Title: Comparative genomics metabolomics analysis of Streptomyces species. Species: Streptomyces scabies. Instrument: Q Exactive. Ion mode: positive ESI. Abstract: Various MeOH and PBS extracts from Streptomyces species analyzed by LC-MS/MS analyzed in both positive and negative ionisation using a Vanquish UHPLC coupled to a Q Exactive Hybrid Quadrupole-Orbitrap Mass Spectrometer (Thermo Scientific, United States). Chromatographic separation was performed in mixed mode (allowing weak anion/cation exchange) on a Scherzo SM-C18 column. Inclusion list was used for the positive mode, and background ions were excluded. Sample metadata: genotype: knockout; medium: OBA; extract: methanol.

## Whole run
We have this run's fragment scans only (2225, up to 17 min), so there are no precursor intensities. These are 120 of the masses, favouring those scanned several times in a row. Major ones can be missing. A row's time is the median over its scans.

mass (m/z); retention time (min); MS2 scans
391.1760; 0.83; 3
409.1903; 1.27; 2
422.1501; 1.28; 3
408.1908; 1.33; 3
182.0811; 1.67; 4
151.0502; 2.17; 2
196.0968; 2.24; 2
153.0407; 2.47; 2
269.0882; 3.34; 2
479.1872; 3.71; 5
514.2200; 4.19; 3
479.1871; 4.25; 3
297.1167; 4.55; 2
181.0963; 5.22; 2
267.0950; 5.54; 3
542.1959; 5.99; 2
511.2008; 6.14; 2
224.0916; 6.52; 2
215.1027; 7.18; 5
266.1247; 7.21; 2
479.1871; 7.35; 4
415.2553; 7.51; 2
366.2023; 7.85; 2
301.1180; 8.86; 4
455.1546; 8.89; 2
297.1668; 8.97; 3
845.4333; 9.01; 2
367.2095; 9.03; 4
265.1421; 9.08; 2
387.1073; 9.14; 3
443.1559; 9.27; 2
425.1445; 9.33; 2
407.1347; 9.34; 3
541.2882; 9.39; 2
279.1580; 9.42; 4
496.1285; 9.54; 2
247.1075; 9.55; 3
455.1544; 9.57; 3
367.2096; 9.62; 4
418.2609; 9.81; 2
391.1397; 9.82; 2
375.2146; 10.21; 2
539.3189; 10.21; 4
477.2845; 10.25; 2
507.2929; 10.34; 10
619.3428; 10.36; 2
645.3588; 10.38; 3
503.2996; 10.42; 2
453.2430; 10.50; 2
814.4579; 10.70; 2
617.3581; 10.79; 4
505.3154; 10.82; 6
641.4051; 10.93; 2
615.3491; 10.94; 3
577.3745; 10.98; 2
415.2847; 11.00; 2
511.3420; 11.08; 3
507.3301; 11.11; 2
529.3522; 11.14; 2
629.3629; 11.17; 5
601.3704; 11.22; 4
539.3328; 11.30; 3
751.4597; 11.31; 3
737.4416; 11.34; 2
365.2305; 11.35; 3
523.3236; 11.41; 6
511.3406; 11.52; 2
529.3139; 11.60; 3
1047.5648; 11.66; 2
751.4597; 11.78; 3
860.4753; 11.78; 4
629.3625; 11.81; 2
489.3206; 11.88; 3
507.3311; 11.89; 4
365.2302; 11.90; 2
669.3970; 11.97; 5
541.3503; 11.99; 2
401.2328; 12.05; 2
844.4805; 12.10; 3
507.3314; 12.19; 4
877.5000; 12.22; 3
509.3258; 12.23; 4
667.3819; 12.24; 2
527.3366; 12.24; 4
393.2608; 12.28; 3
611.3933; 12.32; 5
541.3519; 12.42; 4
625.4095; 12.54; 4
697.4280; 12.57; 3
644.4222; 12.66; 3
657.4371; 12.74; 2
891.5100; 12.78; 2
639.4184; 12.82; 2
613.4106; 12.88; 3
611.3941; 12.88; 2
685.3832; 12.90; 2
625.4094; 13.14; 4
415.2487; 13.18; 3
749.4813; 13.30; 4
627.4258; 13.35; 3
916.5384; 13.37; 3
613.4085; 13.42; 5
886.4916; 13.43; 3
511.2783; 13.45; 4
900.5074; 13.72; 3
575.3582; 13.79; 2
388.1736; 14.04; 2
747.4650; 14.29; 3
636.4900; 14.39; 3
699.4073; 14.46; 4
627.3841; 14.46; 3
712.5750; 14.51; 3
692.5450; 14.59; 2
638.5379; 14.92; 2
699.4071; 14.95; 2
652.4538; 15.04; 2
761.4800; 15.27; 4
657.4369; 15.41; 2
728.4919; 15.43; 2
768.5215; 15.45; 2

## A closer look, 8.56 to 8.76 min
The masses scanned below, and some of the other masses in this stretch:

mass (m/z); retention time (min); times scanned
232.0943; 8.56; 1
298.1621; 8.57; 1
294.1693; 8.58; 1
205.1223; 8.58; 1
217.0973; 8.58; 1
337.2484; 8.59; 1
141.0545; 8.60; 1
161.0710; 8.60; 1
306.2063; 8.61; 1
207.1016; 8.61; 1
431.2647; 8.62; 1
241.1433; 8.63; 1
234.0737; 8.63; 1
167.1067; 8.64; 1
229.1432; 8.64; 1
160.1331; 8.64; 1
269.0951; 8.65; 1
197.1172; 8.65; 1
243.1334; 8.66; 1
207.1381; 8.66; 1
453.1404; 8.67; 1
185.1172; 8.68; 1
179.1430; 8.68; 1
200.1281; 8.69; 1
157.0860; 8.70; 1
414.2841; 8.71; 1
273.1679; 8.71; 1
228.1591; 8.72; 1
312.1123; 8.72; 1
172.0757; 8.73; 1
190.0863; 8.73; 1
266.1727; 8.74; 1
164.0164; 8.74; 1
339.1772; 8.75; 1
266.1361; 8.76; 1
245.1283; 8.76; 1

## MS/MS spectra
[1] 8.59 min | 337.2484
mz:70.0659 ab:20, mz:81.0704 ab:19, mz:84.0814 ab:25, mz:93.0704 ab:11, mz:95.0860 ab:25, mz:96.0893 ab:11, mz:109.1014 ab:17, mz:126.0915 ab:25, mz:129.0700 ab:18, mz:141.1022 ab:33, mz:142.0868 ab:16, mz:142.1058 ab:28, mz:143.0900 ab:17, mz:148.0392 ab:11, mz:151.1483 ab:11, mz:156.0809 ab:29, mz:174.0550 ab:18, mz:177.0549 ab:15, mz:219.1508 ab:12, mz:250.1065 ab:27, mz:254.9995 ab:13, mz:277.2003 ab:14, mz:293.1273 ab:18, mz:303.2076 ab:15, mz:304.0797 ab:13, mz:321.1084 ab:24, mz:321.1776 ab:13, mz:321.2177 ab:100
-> Best ion formula, uncertain: C19H33N2O3+. Another ion of the same compound would help confirm this.
Fragment ions:
321.2177 C18H29N2O3+ (CH4 lost)
303.2076 C18H27N2O2+
177.0549 C10H9O3+
174.0550 C10H8NO2+
156.0809 C11H10N+
151.1483 C11H19+ (C8H14N2O3 lost)
148.0392 C8H6NO2+
142.0868 C7H12NO2+ (C12H21NO lost)
141.1022 C7H13N2O+ (C12H20O2 lost)
129.0700 C10H9+
126.0915 C7H12NO+
109.1014 C8H13+
95.0860 C7H11+
93.0704 C7H9+
84.0814 C5H10N+
81.0704 C6H9+
70.0659 C4H8N+

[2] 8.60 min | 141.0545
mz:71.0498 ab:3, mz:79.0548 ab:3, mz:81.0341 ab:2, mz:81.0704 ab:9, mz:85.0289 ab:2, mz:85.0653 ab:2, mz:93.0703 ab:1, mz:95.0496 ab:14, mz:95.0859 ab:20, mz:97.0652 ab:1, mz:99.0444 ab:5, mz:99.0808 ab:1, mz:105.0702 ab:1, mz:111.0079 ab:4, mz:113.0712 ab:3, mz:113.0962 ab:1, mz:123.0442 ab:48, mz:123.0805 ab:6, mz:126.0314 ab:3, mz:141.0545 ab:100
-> Likely formula C7H8O3 ([M+H]+, ion C7H9O3+). A better scan would help confirm this.
Fragment ions:
141.0545 C7H9O3+ precursor
123.0442 C7H7O2+ (H2O lost)
111.0079 C5H3O3+ (C2H6 lost)
99.0444 C5H7O2+ (C2H2O lost)
95.0496 C6H7O+ (CH2O2 lost)
85.0653 C5H9O+ (C2O2 lost)
85.0289 C4H5O2+ (C3H4O lost)
79.0548 C6H7+ (CH2O3 lost)
71.0498 C4H7O+ (C3H2O2 lost)

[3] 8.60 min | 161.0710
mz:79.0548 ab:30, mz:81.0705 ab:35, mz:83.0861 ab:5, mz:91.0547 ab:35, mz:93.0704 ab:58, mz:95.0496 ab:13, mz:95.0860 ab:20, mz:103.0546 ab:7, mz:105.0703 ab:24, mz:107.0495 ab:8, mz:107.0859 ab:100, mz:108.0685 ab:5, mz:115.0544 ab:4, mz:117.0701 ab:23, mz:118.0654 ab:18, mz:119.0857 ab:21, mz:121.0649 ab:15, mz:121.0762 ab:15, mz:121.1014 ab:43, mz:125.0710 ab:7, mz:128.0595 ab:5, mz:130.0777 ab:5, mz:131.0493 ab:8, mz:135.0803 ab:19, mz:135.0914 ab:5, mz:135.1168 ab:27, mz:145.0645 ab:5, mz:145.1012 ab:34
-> Best ion formula, uncertain: C9H9N2O+.

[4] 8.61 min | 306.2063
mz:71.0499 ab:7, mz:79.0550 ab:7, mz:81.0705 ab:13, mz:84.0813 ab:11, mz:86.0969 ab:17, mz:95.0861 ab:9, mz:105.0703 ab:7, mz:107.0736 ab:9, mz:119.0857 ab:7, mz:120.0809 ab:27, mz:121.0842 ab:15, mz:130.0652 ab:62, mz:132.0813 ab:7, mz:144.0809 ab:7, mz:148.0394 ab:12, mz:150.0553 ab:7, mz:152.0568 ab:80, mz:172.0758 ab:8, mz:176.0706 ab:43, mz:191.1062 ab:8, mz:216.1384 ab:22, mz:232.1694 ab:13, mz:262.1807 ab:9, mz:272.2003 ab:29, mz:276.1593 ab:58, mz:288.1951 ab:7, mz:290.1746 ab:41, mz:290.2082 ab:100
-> Likely formula C18H27NO3 ([M+H]+, ion C18H28NO3+).
Fragment ions:
290.1746 C17H24NO3+ (CH4 lost)
276.1593 C16H22NO3+ (C2H6 lost)
262.1807 C16H24NO2+ (C2H4O lost)
232.1694 C15H22NO+ (C3H6O2 lost)
216.1384 C14H18NO+ (C4H10O2 lost)
191.1062 C12H15O2+ (C6H13NO lost)
176.0706 C10H10NO2+ (C8H18O lost)
150.0553 C8H8NO2+ (C10H20O lost)
148.0394 C8H6NO2+ (C10H22O lost)
144.0809 C10H10N+ (C8H18O3 lost)
132.0813 C9H10N+ (C9H18O3 lost)
130.0652 C9H8N+ (C9H20O3 lost)
120.0809 C8H10N+ (C10H18O3 lost)
119.0857 C9H11+ (C9H17NO3 lost)
105.0703 C8H9+
95.0861 C7H11+
86.0969 C5H12N+
84.0813 C5H10N+
81.0705 C6H9+
79.0550 C6H7+
71.0499 C4H7O+
Ranked candidates for C18H27NO3 [M+H]+:
0.16 CCCCCC(O)C=CCNC(Cc1ccccc1)C(=O)O
0.06 Phe-C9:0, CCCCCCCCC(=O)NC(Cc1ccccc1)C(=O)O
0.03 4-(undecanoylamino)benzoic acid, CCCCCCCCCCC(=O)Nc1ccc(C(=O)O)cc1
0.75 other

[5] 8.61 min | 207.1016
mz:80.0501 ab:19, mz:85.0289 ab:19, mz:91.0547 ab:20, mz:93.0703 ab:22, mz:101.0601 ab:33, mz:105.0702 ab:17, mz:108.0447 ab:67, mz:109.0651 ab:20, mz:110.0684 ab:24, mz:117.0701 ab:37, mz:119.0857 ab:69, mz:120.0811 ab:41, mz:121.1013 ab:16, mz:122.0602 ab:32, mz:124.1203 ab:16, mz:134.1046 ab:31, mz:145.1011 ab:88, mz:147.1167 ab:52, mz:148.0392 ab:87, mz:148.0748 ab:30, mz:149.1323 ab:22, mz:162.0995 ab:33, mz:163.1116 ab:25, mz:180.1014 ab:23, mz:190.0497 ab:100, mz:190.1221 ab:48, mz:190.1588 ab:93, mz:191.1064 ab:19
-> Neutral losses: CO2 to 163.1116, C3H2O3 to 121.1013. Small ions: 163.1116 C11H15O+, 148.0392 C8H6NO2+, 147.1167 C11H15+, 145.1011 C11H13+, 121.1013 C9H13+, 119.0857 C9H11+, 117.0701 C9H9+, 109.0651 C7H9O+, 105.0702 C8H9+, 101.0601 C5H9O2+, 93.0703 C7H9+, 91.0547 C7H7+, 85.0289 C4H5O2+. Often a marker: 91.0547 (benzyl or tropylium); isomers are possible.

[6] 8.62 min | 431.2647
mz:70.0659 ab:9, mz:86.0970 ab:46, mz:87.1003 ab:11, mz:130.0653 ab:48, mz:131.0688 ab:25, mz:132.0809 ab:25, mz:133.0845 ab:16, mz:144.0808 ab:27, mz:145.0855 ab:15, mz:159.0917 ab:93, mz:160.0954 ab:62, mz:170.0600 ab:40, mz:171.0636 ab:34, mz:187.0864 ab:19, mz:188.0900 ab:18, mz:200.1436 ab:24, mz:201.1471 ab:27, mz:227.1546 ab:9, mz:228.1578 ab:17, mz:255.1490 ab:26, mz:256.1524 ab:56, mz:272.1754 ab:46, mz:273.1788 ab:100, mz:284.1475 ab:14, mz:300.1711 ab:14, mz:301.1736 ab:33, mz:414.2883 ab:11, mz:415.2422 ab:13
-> Ion formula C23H35N4O4+; adduct and structure open. A better scan would help confirm this.
Fragment ions:
300.1711 C17H22N3O2+ (C6H13NO2 lost)
284.1475 C12H20N4O4+•
272.1754 C16H22N3O+ (C7H13NO3 lost)
256.1524 C11H20N4O3+•
255.1490 C16H19N2O+ (C7H16N2O3 lost)
227.1546 C15H19N2+
200.1436 C14H18N+
187.0864 C11H11N2O+
171.0636 C6H9N3O3+•
170.0600 C11H8NO+
159.0917 C10H11N2+
145.0855 C7H13O3+
144.0808 C10H10N+
132.0809 C9H10N+
130.0653 C9H8N+
86.0970 C5H12N+
70.0659 C4H8N+

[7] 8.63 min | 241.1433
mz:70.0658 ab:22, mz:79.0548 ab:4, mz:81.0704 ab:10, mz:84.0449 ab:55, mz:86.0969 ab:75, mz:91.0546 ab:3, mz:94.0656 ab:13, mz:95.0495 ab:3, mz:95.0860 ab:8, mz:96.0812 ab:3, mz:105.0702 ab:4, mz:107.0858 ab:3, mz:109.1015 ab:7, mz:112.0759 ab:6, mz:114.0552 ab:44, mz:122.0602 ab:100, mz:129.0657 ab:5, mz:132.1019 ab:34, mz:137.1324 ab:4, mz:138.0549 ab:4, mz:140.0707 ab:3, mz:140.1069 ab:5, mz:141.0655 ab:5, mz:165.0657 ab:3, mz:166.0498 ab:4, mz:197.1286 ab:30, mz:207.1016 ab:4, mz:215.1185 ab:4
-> Small ions: 132.1019 C6H14NO2+, 109.1015 C8H13+, 95.0860 C7H11+, 94.0656 C6H8N+, 86.0969 C5H12N+, 81.0704 C6H9+. Often a marker: 86.0969 (leucine or isoleucine immonium); isomers are possible.

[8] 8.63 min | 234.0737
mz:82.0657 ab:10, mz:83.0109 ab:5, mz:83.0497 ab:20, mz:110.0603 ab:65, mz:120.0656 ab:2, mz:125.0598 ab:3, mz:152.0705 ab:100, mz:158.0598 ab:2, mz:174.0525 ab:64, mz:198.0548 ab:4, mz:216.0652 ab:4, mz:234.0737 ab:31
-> Likely formula C10H13NO4 ([M+Na]+, ion C10H13NNaO4+).
Fragment ions:
234.0737 C10H13NNaO4+ precursor
174.0525 C8H9NNaO2+ (C2H4O2 lost)
152.0705 C8H10NO2+ (C2H3NaO2 lost)
110.0603 C6H8NO+ (C4H5NaO3 lost)
83.0497 C5H7O+ (C5H6NNaO3 lost)
83.0109 C2H4NaO2+ (C8H9NO2 lost)
82.0657 C5H8N+ (C5H5NaO4 lost)

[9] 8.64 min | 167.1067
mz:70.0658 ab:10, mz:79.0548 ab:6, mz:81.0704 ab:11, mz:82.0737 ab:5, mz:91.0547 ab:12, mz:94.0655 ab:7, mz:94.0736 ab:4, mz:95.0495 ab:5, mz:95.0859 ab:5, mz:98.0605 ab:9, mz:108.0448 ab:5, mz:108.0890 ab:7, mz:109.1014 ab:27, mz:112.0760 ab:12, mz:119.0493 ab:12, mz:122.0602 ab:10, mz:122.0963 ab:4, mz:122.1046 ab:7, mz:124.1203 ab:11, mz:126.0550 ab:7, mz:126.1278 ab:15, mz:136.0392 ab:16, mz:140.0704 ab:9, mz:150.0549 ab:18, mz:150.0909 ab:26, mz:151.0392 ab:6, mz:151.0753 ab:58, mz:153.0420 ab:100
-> Likely formula C10H14O2 ([M+H]+, ion C10H15O2+). Much of the strong signal is not assigned to this ion.

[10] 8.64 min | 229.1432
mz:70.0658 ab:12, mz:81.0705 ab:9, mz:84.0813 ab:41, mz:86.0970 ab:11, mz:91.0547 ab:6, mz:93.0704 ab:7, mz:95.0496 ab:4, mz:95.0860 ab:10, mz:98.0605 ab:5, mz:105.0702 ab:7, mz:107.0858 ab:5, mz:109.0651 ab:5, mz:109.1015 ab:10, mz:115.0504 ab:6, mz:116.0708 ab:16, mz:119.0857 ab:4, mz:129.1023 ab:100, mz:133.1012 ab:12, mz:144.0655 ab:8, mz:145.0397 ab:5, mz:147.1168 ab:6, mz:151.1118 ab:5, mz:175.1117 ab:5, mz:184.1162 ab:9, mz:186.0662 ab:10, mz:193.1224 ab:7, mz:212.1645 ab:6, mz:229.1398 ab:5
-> Small ions: 151.1118 C10H15O+, 109.1015 C8H13+, 95.0860 C7H11+, 93.0704 C7H9+, 86.0970 C5H12N+, 84.0813 C5H10N+, 81.0705 C6H9+. Often a marker: 84.0813 (lysine or pipecolate immonium); isomers are possible.

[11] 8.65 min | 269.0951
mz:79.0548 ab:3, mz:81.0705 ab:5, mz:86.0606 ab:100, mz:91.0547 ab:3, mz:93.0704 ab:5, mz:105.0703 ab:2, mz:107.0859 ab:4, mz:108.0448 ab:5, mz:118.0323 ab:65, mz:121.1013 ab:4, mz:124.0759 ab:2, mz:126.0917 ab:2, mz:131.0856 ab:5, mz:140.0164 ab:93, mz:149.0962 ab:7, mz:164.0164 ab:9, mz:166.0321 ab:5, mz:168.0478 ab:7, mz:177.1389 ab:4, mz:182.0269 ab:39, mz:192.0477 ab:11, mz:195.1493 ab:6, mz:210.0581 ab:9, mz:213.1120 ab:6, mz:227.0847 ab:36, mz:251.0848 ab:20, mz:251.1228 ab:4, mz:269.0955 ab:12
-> Likely formula C12H16N2O3S ([M+H]+, ion C12H17N2O3S+).
Fragment ions:
269.0955 C12H17N2O3S+ precursor
251.0848 C12H15N2O2S+ (H2O lost)
227.0847 C10H15N2O2S+ (C2H2O lost)
210.0581 C10H12NO2S+ (C2H5NO lost)
192.0477 C10H10NOS+ (C2H7NO2 lost)
182.0269 C8H8NO2S+ (C4H9NO lost)
168.0478 C8H10NOS+ (C4H7NO2 lost)
166.0321 C8H8NOS+ (C4H9NO2 lost)
164.0164 C8H6NOS+ (C4H11NO2 lost)
149.0962 C10H13O+ (C2H4N2O2S lost)
140.0164 C6H6NOS+ (C6H11NO2 lost)
131.0856 C10H11+ (C2H6N2O3S lost)
121.1013 C9H13+ (C3H4N2O3S lost)
118.0323 C4H8NOS+ (C8H9NO2 lost)
108.0448 C6H6NO+ (C6H11NO2S lost)
93.0704 C7H9+ (C5H8N2O3S lost)
86.0606 C4H8NO+ (C8H9NO2S lost)
81.0705 C6H9+ (C6H8N2O3S lost)
Ranked candidates for C12H16N2O3S [M+H]+:
0.23 CC(=O)NCCSc1cc(NC(C)=O)ccc1O (in silico)
0.77 other

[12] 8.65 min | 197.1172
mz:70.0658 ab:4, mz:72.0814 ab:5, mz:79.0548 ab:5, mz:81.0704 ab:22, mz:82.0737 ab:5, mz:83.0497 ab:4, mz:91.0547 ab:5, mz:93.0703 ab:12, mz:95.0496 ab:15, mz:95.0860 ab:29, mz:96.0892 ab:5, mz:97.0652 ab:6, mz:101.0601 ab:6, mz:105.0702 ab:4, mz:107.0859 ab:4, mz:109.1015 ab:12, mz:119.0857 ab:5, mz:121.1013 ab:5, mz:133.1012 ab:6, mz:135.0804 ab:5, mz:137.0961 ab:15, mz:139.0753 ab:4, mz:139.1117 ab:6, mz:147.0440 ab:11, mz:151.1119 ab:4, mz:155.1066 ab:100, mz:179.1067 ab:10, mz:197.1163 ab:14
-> Ion formula C11H17O3+; adduct and structure open.
Fragment ions:
197.1163 C11H17O3+ precursor
179.1067 C11H15O2+ (H2O lost)
155.1066 C9H15O2+ (C2H2O lost)
139.1117 C9H15O+ (C2H2O2 lost)
139.0753 C8H11O2+ (C3H6O lost)
137.0961 C9H13O+ (C2H4O2 lost)
135.0804 C9H11O+ (C2H6O2 lost)
133.1012 C10H13+ (CH2O2 + H2O lost)
121.1013 C9H13+ (C2H4O3 lost)
119.0857 C9H11+ (C2H6O3 lost)
109.1015 C8H13+ (C3H4O3 lost)
107.0859 C8H11+ (C3H6O3 lost)
105.0702 C8H9+ (C3H8O3 lost)
101.0601 C5H9O2+ (C6H8O lost)
97.0652 C6H9O+ (C5H8O2 lost)
95.0860 C7H11+ (C4H6O3 lost)
95.0496 C6H7O+ (C5H10O2 lost)
93.0703 C7H9+ (C4H8O3 lost)
91.0547 C7H7+ (C4H10O3 lost)
83.0497 C5H7O+ (C6H10O2 lost)
81.0704 C6H9+ (C5H8O3 lost)
79.0548 C6H7+ (C5H10O3 lost)

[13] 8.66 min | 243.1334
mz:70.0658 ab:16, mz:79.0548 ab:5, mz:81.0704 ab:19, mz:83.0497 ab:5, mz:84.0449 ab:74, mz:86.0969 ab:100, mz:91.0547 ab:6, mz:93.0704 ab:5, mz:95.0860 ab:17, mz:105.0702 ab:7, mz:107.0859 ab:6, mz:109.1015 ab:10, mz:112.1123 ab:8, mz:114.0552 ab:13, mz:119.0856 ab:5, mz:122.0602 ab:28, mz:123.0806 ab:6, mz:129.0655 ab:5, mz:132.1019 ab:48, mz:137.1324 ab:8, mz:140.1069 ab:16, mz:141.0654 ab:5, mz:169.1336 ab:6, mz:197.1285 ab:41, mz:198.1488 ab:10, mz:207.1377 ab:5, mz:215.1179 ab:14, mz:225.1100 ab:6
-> Likely formula C11H18N2O4 ([M+H]+, ion C11H19N2O4+).
Fragment ions:
197.1285 C10H17N2O2+ (CH2O2 lost)
169.1336 C9H17N2O+ (C2H2O3 lost)
141.0654 C6H9N2O2+ (C5H10O2 lost)
140.1069 C8H14NO+ (C3H5NO3 lost)
137.1324 C10H17+ (CH2N2O4 lost)
132.1019 C6H14NO2+ (C5H5NO2 lost)
129.0655 C5H9N2O2+ (C6H10O2 lost)
123.0806 C8H11O+ (C3H8N2O3 lost)
122.0602 C7H8NO+ (C4H11NO3 lost)
119.0856 C9H11+ (C2H8N2O4 lost)
114.0552 C5H8NO2+ (C6H11NO2 lost)
112.1123 C7H14N+ (C4H5NO4 lost)
109.1015 C8H13+ (C3H6N2O4 lost)
107.0859 C8H11+ (C3H8N2O4 lost)
105.0702 C8H9+ (C3H10N2O4 lost)
95.0860 C7H11+ (C4H8N2O4 lost)
93.0704 C7H9+ (C4H10N2O4 lost)
91.0547 C7H7+ (C4H12N2O4 lost)
86.0969 C5H12N+ (C6H7NO4 lost)
84.0449 C4H6NO+ (C7H13NO3 lost)
83.0497 C5H7O+ (C6H12N2O3 lost)
81.0704 C6H9+ (C5H10N2O4 lost)
79.0548 C6H7+ (C5H12N2O4 lost)
70.0658 C4H8N+ (C7H11NO4 lost)

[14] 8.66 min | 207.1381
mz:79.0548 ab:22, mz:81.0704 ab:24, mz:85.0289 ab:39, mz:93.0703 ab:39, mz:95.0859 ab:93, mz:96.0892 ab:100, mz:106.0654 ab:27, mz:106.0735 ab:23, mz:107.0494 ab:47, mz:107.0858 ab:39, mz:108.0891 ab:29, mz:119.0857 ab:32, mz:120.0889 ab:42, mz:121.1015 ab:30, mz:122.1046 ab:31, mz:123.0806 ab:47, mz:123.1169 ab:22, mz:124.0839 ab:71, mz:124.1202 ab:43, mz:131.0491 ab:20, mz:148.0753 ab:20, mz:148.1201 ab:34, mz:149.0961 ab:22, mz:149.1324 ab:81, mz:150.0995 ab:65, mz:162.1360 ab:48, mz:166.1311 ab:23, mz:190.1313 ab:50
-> Likely formula C13H18O2 ([M+H]+, ion C13H19O2+). Much of the strong signal is not assigned to this ion.

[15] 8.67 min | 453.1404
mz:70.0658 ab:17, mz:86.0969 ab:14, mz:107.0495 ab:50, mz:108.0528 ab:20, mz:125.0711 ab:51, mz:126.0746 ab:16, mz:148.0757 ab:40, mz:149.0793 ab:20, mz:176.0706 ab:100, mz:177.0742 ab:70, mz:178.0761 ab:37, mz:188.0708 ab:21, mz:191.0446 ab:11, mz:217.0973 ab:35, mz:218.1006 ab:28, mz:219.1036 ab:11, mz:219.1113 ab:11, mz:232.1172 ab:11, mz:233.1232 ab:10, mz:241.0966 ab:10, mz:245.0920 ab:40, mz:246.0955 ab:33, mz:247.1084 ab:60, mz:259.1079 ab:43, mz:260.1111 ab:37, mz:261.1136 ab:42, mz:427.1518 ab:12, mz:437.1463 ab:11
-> Likely formula C22H20N4O7 ([M+H]+, ion C22H21N4O7+).
Fragment ions:
261.1136 C16H13N4+ (C6H8O7 lost)
259.1079 C14H15N2O3+ (C8H6N2O4 lost)
247.1084 C13H15N2O3+
246.0955 C8H14N4O5+•
245.0920 C13H13N2O3+
241.0966 C14H13N2O2+
217.0973 C12H13N2O2+
191.0446 C9H7N2O3+
188.0708 C11H10NO2+
176.0706 C10H10NO2+
148.0757 C9H10NO+
125.0711 C6H9N2O+
107.0495 C7H7O+
86.0969 C5H12N+
70.0658 C4H8N+

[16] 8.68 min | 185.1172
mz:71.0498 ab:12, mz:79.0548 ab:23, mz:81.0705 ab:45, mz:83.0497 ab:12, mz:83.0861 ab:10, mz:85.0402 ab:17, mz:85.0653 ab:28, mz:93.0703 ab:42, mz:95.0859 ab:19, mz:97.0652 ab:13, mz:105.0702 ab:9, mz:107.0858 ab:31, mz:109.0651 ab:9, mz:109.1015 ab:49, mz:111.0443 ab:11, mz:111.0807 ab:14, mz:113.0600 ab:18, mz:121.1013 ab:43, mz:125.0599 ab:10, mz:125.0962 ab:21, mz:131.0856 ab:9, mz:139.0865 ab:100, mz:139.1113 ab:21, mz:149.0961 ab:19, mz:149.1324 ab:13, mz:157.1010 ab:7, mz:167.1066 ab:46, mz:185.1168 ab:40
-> Likely formula C10H16O3 ([M+H]+, ion C10H17O3+).
Fragment ions:
185.1168 C10H17O3+ precursor
167.1066 C10H15O2+ (H2O lost)
149.0961 C10H13O+ (2 H2O lost)
139.1113 C9H15O+ (CH2O2 lost)
131.0856 C10H11+ (3 H2O lost)
125.0962 C8H13O+ (C2H4O2 lost)
125.0599 C7H9O2+ (C3H8O lost)
121.1013 C9H13+ (CH2O2 + H2O lost)
113.0600 C6H9O2+ (C4H8O lost)
111.0807 C7H11O+ (C3H6O2 lost)
111.0443 C6H7O2+ (C4H10O lost)
109.1015 C8H13+ (C2H4O3 lost)
109.0651 C7H9O+ (C3H8O2 lost)
107.0858 C8H11+ (C2H6O3 lost)
105.0702 C8H9+
97.0652 C6H9O+ (C4H8O2 lost)
95.0859 C7H11+ (C3H6O3 lost)
93.0703 C7H9+ (C3H8O3 lost)
85.0653 C5H9O+ (C5H8O2 lost)
83.0861 C6H11+ (C4H6O3 lost)
83.0497 C5H7O+ (C5H10O2 lost)
81.0705 C6H9+ (C4H8O3 lost)
79.0548 C6H7+ (C4H10O3 lost)
71.0498 C4H7O+ (C6H10O2 lost)

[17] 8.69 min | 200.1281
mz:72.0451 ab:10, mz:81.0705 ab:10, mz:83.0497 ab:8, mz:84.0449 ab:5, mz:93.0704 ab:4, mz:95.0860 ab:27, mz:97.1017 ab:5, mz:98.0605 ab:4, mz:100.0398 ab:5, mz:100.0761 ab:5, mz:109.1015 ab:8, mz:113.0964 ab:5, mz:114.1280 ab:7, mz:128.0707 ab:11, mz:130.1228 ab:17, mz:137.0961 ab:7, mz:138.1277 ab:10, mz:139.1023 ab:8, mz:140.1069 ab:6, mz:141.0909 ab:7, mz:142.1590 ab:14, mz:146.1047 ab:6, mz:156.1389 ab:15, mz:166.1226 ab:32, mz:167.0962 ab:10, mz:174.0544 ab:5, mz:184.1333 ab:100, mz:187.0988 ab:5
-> Ion formula C10H18NO3+; adduct and structure open.

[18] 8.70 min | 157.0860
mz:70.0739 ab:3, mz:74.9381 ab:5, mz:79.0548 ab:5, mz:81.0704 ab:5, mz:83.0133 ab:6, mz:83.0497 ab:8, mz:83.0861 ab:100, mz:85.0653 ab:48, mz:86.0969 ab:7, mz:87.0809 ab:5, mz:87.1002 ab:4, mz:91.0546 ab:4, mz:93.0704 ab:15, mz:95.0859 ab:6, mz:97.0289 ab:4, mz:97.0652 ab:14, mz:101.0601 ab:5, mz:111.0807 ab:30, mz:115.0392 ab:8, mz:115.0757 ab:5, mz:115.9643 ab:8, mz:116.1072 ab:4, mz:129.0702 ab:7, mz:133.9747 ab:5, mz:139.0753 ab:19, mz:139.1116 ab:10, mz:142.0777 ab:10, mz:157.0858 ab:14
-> Ion formula C8H13O3+; adduct and structure open.
Fragment ions:
157.0858 C8H13O3+ precursor
139.0753 C8H11O2+ (H2O lost)
115.0757 C6H11O2+ (C2H2O lost)
115.0392 C5H7O3+ (C3H6 lost)
111.0807 C7H11O+ (CH2O2 lost)
101.0601 C5H9O2+ (C3H4O lost)
97.0652 C6H9O+ (C2H4O2 lost)
95.0859 C7H11+ (CH2O3 lost)
93.0704 C7H9+ (CH2O2 + H2O lost)
91.0546 C7H7+
87.0809 C5H11O+ (C3H2O2 lost)
85.0653 C5H9O+ (C3H4O2 lost)
83.0861 C6H11+ (C2H2O3 lost)
83.0497 C5H7O+ (C3H6O2 lost)
83.0133 C4H3O2+ (C4H10O lost)
81.0704 C6H9+ (C2H4O3 lost)
79.0548 C6H7+ (C2H6O3 lost)

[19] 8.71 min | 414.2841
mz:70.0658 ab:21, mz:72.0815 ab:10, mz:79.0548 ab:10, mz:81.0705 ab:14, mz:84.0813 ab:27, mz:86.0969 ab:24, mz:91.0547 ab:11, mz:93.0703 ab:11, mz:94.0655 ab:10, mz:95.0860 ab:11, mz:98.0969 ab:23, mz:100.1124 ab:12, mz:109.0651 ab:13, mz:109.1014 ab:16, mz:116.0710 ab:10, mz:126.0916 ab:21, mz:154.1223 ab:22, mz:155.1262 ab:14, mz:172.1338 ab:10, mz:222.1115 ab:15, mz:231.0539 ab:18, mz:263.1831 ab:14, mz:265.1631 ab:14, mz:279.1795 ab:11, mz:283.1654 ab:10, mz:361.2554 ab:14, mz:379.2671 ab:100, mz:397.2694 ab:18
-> Small ions: 172.1338 C9H18NO2+, 126.0916 C7H12NO+, 116.0710 C5H10NO2+, 109.1014 C8H13+, 109.0651 C7H9O+, 100.1124 C6H14N+, 98.0969 C6H12N+, 95.0860 C7H11+, 94.0655 C6H8N+, 93.0703 C7H9+, 91.0547 C7H7+, 86.0969 C5H12N+, 84.0813 C5H10N+, 79.0548 C6H7+. Often a marker: 86.0969 (leucine or isoleucine immonium), 84.0813 (lysine or pipecolate immonium); isomers are possible.

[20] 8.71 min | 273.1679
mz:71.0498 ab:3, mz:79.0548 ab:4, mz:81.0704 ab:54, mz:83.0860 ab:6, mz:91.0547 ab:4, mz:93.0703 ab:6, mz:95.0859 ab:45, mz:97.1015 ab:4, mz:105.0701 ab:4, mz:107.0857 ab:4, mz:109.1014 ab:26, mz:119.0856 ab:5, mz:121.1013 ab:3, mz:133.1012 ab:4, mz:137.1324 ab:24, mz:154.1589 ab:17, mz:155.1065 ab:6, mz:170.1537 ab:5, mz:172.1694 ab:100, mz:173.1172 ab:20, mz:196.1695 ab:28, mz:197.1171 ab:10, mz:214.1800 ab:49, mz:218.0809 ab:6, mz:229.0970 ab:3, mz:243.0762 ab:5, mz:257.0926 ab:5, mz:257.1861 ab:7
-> Small ions: 173.1172 C9H17O3+, 170.1537 C10H20NO+, 155.1065 C9H15O2+, 154.1589 C10H20N+, 137.1324 C10H17+, 119.0856 C9H11+, 109.1014 C8H13+, 95.0859 C7H11+, 93.0703 C7H9+, 83.0860 C6H11+, 81.0704 C6H9+.

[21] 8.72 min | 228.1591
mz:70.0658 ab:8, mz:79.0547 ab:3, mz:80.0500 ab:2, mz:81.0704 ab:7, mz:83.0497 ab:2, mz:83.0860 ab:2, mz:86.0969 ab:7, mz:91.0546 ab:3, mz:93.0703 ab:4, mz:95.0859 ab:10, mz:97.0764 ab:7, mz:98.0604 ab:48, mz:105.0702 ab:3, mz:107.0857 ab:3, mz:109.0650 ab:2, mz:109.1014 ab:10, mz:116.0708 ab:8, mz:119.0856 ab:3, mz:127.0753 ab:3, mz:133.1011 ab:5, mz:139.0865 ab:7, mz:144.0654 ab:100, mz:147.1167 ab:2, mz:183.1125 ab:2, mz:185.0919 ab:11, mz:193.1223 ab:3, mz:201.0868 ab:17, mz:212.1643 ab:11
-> Best ion formula, uncertain: C12H22NO3+.
Fragment ions:
144.0654 C6H10NO3+ (C6H12 lost)
133.1011 C10H13+
116.0708 C5H10NO2+ (C7H12O lost)
109.1014 C8H13+ (C4H9NO3 lost)
98.0604 C5H8NO+ (C7H14O2 lost)
95.0859 C7H11+ (C5H11NO3 lost)
86.0969 C5H12N+ (C7H10O3 lost)
81.0704 C6H9+ (C6H13NO3 lost)
70.0658 C4H8N+ (C8H14O3 lost)

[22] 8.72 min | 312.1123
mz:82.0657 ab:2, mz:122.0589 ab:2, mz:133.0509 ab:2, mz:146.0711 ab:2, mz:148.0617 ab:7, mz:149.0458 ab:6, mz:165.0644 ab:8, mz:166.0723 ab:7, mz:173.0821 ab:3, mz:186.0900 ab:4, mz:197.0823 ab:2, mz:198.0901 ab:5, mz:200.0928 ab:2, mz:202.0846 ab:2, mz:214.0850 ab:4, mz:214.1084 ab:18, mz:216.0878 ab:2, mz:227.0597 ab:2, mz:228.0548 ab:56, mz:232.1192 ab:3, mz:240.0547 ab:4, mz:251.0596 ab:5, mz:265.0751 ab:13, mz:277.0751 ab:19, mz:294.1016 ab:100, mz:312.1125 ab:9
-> Likely formula C12H17N5O3S ([M+H]+, ion C12H18N5O3S+).
Fragment ions:
312.1125 C12H18N5O3S+ precursor
294.1016 C12H16N5O2S+ (H2O lost)
277.0751 C12H13N4O2S+ (H2O + NH3 lost)
265.0751 C11H13N4O2S+ (CH5NO lost)
251.0596 C10H11N4O2S+ (C2H7NO lost)
240.0547 C8H10N5O2S+ (C4H8O lost)
228.0548 C7H10N5O2S+ (C5H8O lost)
214.1084 C11H12N5+
166.0723 C6H8N5O+ (C6H10O2S lost)
149.0458 C6H5N4O+ (C6H13NO2S lost)
148.0617 C6H6N5+ (C6H12O3S lost)

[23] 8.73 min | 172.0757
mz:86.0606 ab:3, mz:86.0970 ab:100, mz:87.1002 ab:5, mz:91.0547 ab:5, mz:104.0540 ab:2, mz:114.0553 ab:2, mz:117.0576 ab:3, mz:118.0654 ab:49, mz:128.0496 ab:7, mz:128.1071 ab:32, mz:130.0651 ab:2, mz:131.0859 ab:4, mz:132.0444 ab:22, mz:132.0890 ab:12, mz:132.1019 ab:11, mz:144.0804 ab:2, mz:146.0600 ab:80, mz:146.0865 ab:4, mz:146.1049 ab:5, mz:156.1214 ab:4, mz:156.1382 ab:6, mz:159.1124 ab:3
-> Best ion formula, uncertain: C11H10NO+. Much of the strong signal is not assigned to this ion.

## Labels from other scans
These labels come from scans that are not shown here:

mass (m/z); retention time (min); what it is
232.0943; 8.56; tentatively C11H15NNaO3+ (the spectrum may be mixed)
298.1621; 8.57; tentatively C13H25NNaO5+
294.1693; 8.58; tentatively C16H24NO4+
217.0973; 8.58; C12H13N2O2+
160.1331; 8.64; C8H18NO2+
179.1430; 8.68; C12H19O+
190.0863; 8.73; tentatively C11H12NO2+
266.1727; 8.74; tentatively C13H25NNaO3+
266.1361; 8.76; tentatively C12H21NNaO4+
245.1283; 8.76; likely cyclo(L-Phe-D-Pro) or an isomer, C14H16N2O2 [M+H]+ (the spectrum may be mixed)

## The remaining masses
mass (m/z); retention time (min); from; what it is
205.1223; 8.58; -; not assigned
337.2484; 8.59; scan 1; tentatively C19H33N2O3+
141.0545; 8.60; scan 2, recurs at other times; probably C7H8O3 [M+H]+ (perhaps background, or a peak's tail)
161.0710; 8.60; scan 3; tentatively C9H9N2O+
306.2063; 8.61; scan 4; probably C18H27NO3 [M+H]+
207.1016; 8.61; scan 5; not assigned
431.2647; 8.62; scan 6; probably C23H35N4O4+
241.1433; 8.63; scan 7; not assigned
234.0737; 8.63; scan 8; probably C10H13NO4 [M+Na]+
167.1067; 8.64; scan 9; probably C10H14O2 [M+H]+ (the spectrum may be mixed)
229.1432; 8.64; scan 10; not assigned
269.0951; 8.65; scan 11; probably C12H16N2O3S [M+H]+
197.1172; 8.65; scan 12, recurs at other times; C11H17O3+ (perhaps background, or a peak's tail)
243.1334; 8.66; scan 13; probably C11H18N2O4 [M+H]+
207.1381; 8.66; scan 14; probably C13H18O2 [M+H]+ (the spectrum may be mixed)
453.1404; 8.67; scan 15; probably C22H20N4O7 [M+H]+
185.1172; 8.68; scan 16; probably C10H16O3 [M+H]+
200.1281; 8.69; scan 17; probably C10H18NO3+
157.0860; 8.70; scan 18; C8H13O3+
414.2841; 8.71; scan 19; not assigned
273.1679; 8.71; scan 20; not assigned
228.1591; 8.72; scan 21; tentatively C12H22NO3+
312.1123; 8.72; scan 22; probably C12H17N5O3S [M+H]+
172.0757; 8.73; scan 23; tentatively C11H10NO+ (the spectrum may be mixed)
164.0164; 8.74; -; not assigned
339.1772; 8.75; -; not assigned